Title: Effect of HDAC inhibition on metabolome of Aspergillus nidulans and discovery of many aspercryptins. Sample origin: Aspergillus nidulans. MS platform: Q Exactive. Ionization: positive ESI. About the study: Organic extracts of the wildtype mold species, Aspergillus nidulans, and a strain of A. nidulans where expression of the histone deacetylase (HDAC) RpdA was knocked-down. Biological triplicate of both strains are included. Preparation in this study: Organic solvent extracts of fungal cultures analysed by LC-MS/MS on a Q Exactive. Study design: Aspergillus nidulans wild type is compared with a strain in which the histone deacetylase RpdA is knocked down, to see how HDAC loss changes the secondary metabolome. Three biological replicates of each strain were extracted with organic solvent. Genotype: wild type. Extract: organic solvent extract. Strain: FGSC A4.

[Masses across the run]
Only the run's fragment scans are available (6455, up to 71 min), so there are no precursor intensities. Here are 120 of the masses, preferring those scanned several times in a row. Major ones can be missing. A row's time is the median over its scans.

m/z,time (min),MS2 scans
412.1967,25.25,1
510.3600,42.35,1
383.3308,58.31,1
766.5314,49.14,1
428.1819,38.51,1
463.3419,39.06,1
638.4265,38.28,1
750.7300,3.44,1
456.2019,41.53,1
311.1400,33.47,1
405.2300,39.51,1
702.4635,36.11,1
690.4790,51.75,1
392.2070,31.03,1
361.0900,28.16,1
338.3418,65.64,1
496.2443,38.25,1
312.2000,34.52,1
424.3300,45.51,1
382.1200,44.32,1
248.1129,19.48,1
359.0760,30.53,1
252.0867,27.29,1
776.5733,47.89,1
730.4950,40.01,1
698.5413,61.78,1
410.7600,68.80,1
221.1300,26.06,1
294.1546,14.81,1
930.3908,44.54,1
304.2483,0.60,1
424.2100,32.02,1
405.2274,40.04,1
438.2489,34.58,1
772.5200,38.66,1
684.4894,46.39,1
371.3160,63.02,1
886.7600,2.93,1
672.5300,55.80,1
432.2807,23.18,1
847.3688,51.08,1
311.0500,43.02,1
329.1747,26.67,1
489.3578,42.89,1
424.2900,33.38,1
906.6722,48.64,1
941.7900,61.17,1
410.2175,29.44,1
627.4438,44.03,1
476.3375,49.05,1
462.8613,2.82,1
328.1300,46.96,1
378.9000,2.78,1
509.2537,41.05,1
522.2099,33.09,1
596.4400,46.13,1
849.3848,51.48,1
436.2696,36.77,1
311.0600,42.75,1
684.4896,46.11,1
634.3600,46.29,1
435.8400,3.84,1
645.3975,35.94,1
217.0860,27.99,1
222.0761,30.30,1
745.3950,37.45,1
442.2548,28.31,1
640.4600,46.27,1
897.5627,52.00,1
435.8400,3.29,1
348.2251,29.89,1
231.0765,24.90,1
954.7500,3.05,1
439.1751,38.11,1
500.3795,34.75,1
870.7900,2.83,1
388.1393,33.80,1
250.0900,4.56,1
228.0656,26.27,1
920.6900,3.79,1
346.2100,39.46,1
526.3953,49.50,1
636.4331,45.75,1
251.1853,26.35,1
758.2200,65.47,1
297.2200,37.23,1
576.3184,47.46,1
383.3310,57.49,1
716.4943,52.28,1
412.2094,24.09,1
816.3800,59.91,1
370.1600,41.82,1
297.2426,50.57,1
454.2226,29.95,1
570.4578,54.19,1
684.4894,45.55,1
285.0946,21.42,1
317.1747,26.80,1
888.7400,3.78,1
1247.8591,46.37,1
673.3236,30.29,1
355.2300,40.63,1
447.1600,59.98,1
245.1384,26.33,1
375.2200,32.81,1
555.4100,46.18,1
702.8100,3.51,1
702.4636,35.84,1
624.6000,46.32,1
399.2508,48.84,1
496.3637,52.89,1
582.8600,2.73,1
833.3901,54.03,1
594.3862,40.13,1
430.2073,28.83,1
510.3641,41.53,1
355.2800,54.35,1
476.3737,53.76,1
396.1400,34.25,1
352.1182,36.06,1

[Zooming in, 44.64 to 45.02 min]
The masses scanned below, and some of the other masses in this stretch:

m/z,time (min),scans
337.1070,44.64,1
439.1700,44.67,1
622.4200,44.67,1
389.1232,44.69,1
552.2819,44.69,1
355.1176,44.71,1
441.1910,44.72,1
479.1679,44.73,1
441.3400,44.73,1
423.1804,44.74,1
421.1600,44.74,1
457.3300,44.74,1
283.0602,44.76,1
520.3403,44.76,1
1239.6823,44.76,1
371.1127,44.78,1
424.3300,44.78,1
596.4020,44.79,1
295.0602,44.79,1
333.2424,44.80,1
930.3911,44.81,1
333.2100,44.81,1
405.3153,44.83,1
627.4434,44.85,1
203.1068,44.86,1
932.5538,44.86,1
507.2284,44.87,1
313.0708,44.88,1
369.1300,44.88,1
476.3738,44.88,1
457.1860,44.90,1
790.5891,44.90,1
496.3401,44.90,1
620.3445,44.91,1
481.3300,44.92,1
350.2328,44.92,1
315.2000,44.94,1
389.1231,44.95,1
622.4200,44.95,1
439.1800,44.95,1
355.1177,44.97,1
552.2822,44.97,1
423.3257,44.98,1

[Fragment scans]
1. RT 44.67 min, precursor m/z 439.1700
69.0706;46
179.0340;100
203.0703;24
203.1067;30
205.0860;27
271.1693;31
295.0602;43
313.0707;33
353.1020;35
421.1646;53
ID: By mass alone: 69.0706 C5H9+.

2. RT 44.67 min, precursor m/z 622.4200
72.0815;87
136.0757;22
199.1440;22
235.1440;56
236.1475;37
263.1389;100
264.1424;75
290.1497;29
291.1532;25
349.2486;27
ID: By mass alone: 72.0815 C4H10N+.

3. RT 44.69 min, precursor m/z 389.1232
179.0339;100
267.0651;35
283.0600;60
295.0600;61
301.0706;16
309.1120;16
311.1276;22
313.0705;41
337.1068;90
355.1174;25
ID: Peaks explained: 295.0600 C17H11O5+, 179.0339 C9H7O4+. Ion C20H21O8+, likely [M+H]+ of C20H20O8; structure open. Confidence 0.96.

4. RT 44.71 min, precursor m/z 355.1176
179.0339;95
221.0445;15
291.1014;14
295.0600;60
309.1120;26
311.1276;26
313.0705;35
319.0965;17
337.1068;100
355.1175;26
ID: Composition C20H19O6+; not identified further. Confidence 1.00.

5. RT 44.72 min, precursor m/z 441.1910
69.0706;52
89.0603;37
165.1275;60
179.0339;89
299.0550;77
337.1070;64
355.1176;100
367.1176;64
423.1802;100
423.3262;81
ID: Composition C25H29O7+; not identified further. Confidence 0.99.

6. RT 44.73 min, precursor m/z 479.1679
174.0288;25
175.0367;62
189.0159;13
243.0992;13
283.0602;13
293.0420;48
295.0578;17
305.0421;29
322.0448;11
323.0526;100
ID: Assigned product ions: 323.0526 C16H12NaO6+, 305.0421 C16H10NaO5+, 295.0578 C15H12NaO5+, 293.0420 C15H10NaO5+, 189.0159 C8H6NaO4+, 175.0367 C8H8NaO3+. Ion C25H28NaO8+, likely [M+Na]+ of C25H28O8; structure open. Confidence 0.83.

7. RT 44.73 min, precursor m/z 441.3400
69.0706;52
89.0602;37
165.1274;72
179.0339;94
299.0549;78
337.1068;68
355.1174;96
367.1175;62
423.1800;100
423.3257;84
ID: By mass alone: 89.0602 C4H9O2+, 69.0706 C5H9+.

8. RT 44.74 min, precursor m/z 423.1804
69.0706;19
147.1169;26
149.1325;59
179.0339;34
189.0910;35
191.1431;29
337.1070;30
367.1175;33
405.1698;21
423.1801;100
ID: Best ion formula, uncertain: C25H27O6+. Confidence 0.79.

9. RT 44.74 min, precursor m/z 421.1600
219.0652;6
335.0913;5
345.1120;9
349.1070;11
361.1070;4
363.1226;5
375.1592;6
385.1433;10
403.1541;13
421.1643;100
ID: No confident match or formula.

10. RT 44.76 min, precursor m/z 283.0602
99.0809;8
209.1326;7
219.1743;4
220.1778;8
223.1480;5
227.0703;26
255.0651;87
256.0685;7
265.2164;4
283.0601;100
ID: Fragments: 255.0651 C15H11O4+, 227.0703 C14H11O3+. Composition C16H11O5+; not identified further. Confidence 0.97.

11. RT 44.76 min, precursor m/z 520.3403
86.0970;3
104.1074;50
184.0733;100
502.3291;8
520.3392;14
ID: Fragment formulas: 184.0733 C5H15NO4P+, 104.1074 C5H14NO+. lysophosphatidylcholine; LPC 18:2; C26H50NO7P; [M+H]+. The chain is known only by its carbons and double bonds.

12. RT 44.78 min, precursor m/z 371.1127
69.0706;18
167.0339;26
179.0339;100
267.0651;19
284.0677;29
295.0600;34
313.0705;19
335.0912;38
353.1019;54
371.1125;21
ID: Peaks explained: 353.1019 C20H17O6+, 335.0912 C20H15O5+, 295.0600 C17H11O5+, 267.0651 C16H11O4+, 179.0339 C9H7O4+, 167.0339 C8H7O4+. Composition C20H19O7+; not identified further. Confidence 1.00.

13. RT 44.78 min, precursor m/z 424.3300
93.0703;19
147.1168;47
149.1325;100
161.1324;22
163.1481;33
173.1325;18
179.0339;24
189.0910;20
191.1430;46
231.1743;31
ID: By mass alone: 163.1481 C12H19+, 161.1324 C12H17+, 149.1325 C11H17+, 147.1168 C11H15+, 93.0703 C7H9+.

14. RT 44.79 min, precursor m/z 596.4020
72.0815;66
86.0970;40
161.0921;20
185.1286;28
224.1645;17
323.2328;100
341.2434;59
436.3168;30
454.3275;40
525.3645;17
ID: Fragment formulas: 454.3275 C24H44N3O5+, 436.3168 C24H42N3O4+, 341.2434 C18H33N2O4+, 323.2328 C18H31N2O3+, 86.0970 C5H12N+, 72.0815 C4H10N+. Ion C30H54N5O7+, likely [M+H]+ of C30H53N5O7; structure open. Confidence 1.00. Class: Peptidomimetics.

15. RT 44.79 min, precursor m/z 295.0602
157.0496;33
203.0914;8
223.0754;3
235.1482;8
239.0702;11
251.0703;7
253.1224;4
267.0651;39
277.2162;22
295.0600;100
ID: Precursor loses CO to 267.0651, CO2 to 251.0703. Ion C17H11O5+, likely [M+H]+ of C17H10O5; structure open.

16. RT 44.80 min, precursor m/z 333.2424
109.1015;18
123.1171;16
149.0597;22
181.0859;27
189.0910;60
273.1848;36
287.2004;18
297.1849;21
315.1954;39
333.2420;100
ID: Precursor loses C2H6O to 287.2004. By mass alone: 123.1171 C9H15+, 109.1015 C8H13+.

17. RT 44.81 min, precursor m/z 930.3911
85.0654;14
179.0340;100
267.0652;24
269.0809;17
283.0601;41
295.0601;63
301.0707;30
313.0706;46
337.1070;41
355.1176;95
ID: By mass alone: 85.0654 C5H9O+.

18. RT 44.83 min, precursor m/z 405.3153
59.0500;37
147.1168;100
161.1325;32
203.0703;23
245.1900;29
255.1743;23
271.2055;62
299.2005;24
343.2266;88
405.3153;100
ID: Best ion formula, uncertain: C29H41O+. Confidence 0.65.

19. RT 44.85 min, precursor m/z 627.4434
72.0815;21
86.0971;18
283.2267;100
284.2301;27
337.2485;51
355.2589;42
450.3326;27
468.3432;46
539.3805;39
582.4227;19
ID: Fragments: 539.3805 C28H51N4O6+, 337.2485 C19H33N2O3+, 283.2267 C17H31O3+, 72.0815 C4H10N+. Ion C31H59N6O7+, likely [M+NH4]+ of C31H55N5O7; structure open. Confidence 0.99.

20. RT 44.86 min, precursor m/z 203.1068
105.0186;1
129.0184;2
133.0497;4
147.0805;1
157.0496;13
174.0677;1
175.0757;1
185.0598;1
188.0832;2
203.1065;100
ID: Precursor loses C2H4 to 175.0757. Best ion formula, uncertain: C13H15O2+. May be an in-source fragment.

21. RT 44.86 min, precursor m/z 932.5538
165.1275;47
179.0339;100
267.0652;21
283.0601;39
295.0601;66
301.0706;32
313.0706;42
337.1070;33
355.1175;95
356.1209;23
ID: Unknown.

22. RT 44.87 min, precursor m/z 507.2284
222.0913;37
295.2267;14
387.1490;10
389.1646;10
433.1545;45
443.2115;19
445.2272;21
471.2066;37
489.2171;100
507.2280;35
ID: Precursor loses 2 H2O to 471.2066. Peaks explained: 489.2171 C32H29N2O3+, 471.2066 C32H27N2O2+, 445.2272 C31H29N2O+, 443.2115 C31H27N2O+, 433.1545 C28H21N2O3+, 222.0913 C15H12NO+. Ion C32H31N2O4+, likely [M+H]+ of C32H30N2O4; structure open. Confidence 0.82.

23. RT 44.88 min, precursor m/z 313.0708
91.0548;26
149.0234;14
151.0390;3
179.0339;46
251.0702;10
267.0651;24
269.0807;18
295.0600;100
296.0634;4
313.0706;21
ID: Composition C17H13O6+; not identified further. Confidence 1.00.

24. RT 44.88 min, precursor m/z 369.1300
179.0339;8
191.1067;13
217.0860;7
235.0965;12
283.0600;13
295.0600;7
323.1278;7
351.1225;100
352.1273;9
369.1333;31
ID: Reads as calcium adduct ion (CaC13H26N2O6Na+). Confidence 0.51.

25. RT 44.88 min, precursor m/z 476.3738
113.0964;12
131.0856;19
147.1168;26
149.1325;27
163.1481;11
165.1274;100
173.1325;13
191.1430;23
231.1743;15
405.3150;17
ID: Peaks explained: 191.1430 C13H19O+, 165.1274 C11H17O+, 149.1325 C11H17+, 147.1168 C11H15+. Composition C29H50NO4+; not identified further. Confidence 0.99.

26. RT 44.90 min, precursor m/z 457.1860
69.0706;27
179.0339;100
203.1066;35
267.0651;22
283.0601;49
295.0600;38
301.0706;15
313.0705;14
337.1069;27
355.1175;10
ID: Assigned ions: 337.1069 C20H17O5+, 295.0600 C17H11O5+, 283.0601 C16H11O5+, 203.1066 C13H15O2+, 179.0339 C9H7O4+, 69.0706 C5H9+. Ion C25H29O8+, likely [M+H]+ of C25H28O8; structure open. Confidence 0.85.

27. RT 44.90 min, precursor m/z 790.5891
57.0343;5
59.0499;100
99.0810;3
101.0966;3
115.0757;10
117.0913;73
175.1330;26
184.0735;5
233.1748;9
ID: Fragment formulas: 233.1748 C12H25O4+, 175.1330 C9H19O3+, 117.0913 C6H13O2+, 115.0757 C6H11O2+, 59.0499 C3H7O+, 57.0343 C3H5O+. Likely CC(O)COC(C)COC(C)COC(C)COC(C)COC(C)COC(C)COC(C)COC(C)COC(C)COC(C)COC(C)COC(C)CO (C39H80O14, [M+NH4]+). Confidence 0.76.
Chance of each structure for C39H80O14 [M+NH4]+:
CC(O)COC(C)COC(C)COC(C)COC(C)COC(C)COC(C)COC(C)COC(C)COC(C)COC(C)COC(C)COC(C)CO, p=76%
not listed, p=24%

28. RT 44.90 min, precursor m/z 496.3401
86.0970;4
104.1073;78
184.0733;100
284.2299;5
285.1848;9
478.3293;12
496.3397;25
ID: Peaks explained: 478.3293 C24H49NO6P+, 184.0733 C5H15NO4P+, 104.1073 C5H14NO+. Level 3: LPC 16:0 | C24H50NO7P | [M+H]+.

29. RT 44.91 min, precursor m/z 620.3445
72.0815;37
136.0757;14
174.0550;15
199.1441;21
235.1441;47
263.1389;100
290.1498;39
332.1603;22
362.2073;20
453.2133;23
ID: Ion C34H46N5O6+, likely [M+H]+ of C34H45N5O6; structure open. Confidence 0.82.
Chance of each structure for C34H45N5O6 [M+H]+:
C=CC(C)(C)Nc1ccccc1C(=O)CC1NC(=O)C(C(C)C)NC(=O)C(C(C)C)NC(=O)C(Cc2ccc(O)cc2)NC1=O (in silico), p=12%
not listed, p=88%

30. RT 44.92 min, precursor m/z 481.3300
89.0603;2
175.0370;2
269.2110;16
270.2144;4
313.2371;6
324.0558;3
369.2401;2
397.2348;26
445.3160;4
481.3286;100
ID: Ion C29H46NaO4+, likely [M+Na]+ of C29H46O4; structure open. This ion alone may not settle the call. Confidence 0.89.

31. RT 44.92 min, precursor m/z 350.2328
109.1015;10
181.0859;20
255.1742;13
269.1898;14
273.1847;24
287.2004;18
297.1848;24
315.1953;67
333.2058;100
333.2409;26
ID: Fragment formulas: 333.2058 C20H29O4+, 315.1953 C20H27O3+, 297.1848 C20H25O2+, 273.1847 C18H25O2+. Ion C20H32NO4+, likely [M+NH4]+ of C20H28O4; structure open. Confidence 0.99.

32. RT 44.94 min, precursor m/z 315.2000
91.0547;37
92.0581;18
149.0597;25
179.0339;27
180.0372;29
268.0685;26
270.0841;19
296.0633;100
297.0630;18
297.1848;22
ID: By mass alone: 91.0547 C7H7+.

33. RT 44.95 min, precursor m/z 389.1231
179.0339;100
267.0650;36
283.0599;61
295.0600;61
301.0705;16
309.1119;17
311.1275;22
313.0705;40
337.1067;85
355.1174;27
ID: Ion C20H21O8+, likely [M+H]+ of C20H20O8; structure open. Confidence 0.96.

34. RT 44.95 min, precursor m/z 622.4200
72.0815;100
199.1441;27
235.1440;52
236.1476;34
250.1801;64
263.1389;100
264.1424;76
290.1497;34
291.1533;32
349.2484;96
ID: By mass alone: 72.0815 C4H10N+.

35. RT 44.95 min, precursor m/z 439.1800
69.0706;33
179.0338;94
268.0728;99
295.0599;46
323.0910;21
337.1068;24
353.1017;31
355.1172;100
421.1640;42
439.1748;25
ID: By mass alone: 69.0706 C5H9+.

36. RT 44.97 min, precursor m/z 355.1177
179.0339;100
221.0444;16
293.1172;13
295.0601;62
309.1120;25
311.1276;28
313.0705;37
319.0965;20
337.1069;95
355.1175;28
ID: Composition C20H19O6+; not identified further. Confidence 1.00.

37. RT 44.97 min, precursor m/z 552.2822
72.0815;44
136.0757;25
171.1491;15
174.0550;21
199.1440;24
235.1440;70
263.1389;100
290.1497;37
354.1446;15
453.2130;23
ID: Ion C29H38N5O6+, likely [M+H]+ of C29H37N5O6; structure open. Confidence 0.82.

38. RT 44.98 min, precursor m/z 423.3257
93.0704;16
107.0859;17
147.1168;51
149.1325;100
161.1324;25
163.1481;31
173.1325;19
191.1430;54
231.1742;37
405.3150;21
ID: Peaks explained: 231.1742 C16H23O+, 191.1430 C13H19O+, 163.1481 C12H19+, 161.1324 C12H17+, 149.1325 C11H17+, 147.1168 C11H15+. Composition C29H43O2+; not identified further. Confidence 0.99.

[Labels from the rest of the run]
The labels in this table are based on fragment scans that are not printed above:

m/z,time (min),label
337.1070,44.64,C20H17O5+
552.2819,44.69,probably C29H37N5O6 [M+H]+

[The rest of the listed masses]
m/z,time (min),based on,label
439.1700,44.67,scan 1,unknown
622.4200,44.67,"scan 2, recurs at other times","unknown (perhaps background, or a peak's tail)"
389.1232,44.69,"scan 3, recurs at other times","probably C20H20O8 [M+H]+ (perhaps background, or a peak's tail)"
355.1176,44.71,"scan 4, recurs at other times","C20H19O6+ (perhaps background, or a peak's tail)"
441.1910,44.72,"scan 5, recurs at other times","C25H29O7+ (perhaps background, or a peak's tail)"
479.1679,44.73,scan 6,probably C25H28O8 [M+Na]+
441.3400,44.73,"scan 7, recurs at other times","unknown (perhaps background, or a peak's tail)"
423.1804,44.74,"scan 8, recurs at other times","tentatively C25H27O6+ (perhaps background, or a peak's tail)"
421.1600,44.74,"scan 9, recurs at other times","unknown (perhaps background, or a peak's tail)"
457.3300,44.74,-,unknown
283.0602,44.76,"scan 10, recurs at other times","C16H11O5+ (perhaps background, or a peak's tail)"
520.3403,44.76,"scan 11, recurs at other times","LPC 18:2, C26H50NO7P [M+H]+ (perhaps background, or a peak's tail)"
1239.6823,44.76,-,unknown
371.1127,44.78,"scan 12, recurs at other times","C20H19O7+ (perhaps background, or a peak's tail)"
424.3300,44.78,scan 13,unknown
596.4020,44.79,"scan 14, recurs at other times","probably C30H53N5O7 [M+H]+ (perhaps background, or a peak's tail)"
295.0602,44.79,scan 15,probably C17H10O5 [M+H]+
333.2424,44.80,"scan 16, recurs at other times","unknown (perhaps background, or a peak's tail)"
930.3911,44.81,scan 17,unknown
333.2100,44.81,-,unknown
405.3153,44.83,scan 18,tentatively C29H41O+
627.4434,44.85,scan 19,probably C31H55N5O7 [M+NH4]+
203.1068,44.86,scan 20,tentatively C13H15O2+
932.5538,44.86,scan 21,unknown
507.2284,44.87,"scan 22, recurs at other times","probably C32H30N2O4 [M+H]+ (perhaps background, or a peak's tail)"
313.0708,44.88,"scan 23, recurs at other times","C17H13O6+ (perhaps background, or a peak's tail)"
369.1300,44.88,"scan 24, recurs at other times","probably a calcium adduct ion (perhaps background, or a peak's tail)"
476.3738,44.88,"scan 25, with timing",probably [M+NH4]+ of the molecule that gives 481.3300 (C29H46O4)
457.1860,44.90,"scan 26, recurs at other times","probably C25H28O8 [M+H]+ (perhaps background, or a peak's tail)"
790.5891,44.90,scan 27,"likely CC(O)COC(C)COC(C)COC(C)COC(C)COC(C)COC(C)COC(C)COC(C)COC(C)COC(C)COC(C)COC(C)CO, C39H80O14 [M+NH4]+, usually a lab contaminant"
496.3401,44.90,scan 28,"LPC 16:0, C24H50NO7P [M+H]+"
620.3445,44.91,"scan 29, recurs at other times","probably C34H45N5O6 [M+H]+ (perhaps background, or a peak's tail)"
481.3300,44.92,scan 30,probably C29H46O4 [M+Na]+
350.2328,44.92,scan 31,probably C20H28O4 [M+NH4]+
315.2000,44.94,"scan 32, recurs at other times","unknown (perhaps background, or a peak's tail)"
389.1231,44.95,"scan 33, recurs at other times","probably C20H20O8 [M+H]+ (perhaps background, or a peak's tail)"
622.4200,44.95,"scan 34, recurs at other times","unknown (perhaps background, or a peak's tail)"
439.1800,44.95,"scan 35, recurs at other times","unknown (perhaps background, or a peak's tail)"
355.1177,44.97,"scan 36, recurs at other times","C20H19O6+ (perhaps background, or a peak's tail)"
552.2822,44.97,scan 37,probably C29H37N5O6 [M+H]+
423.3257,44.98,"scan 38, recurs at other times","C29H43O2+ (perhaps background, or a peak's tail)"

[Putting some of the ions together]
- At 44.92 min, 2 masses probably come from one molecule, C29H46O4: 481.3300 [M+Na]+ and 476.3738 [M+NH4]+.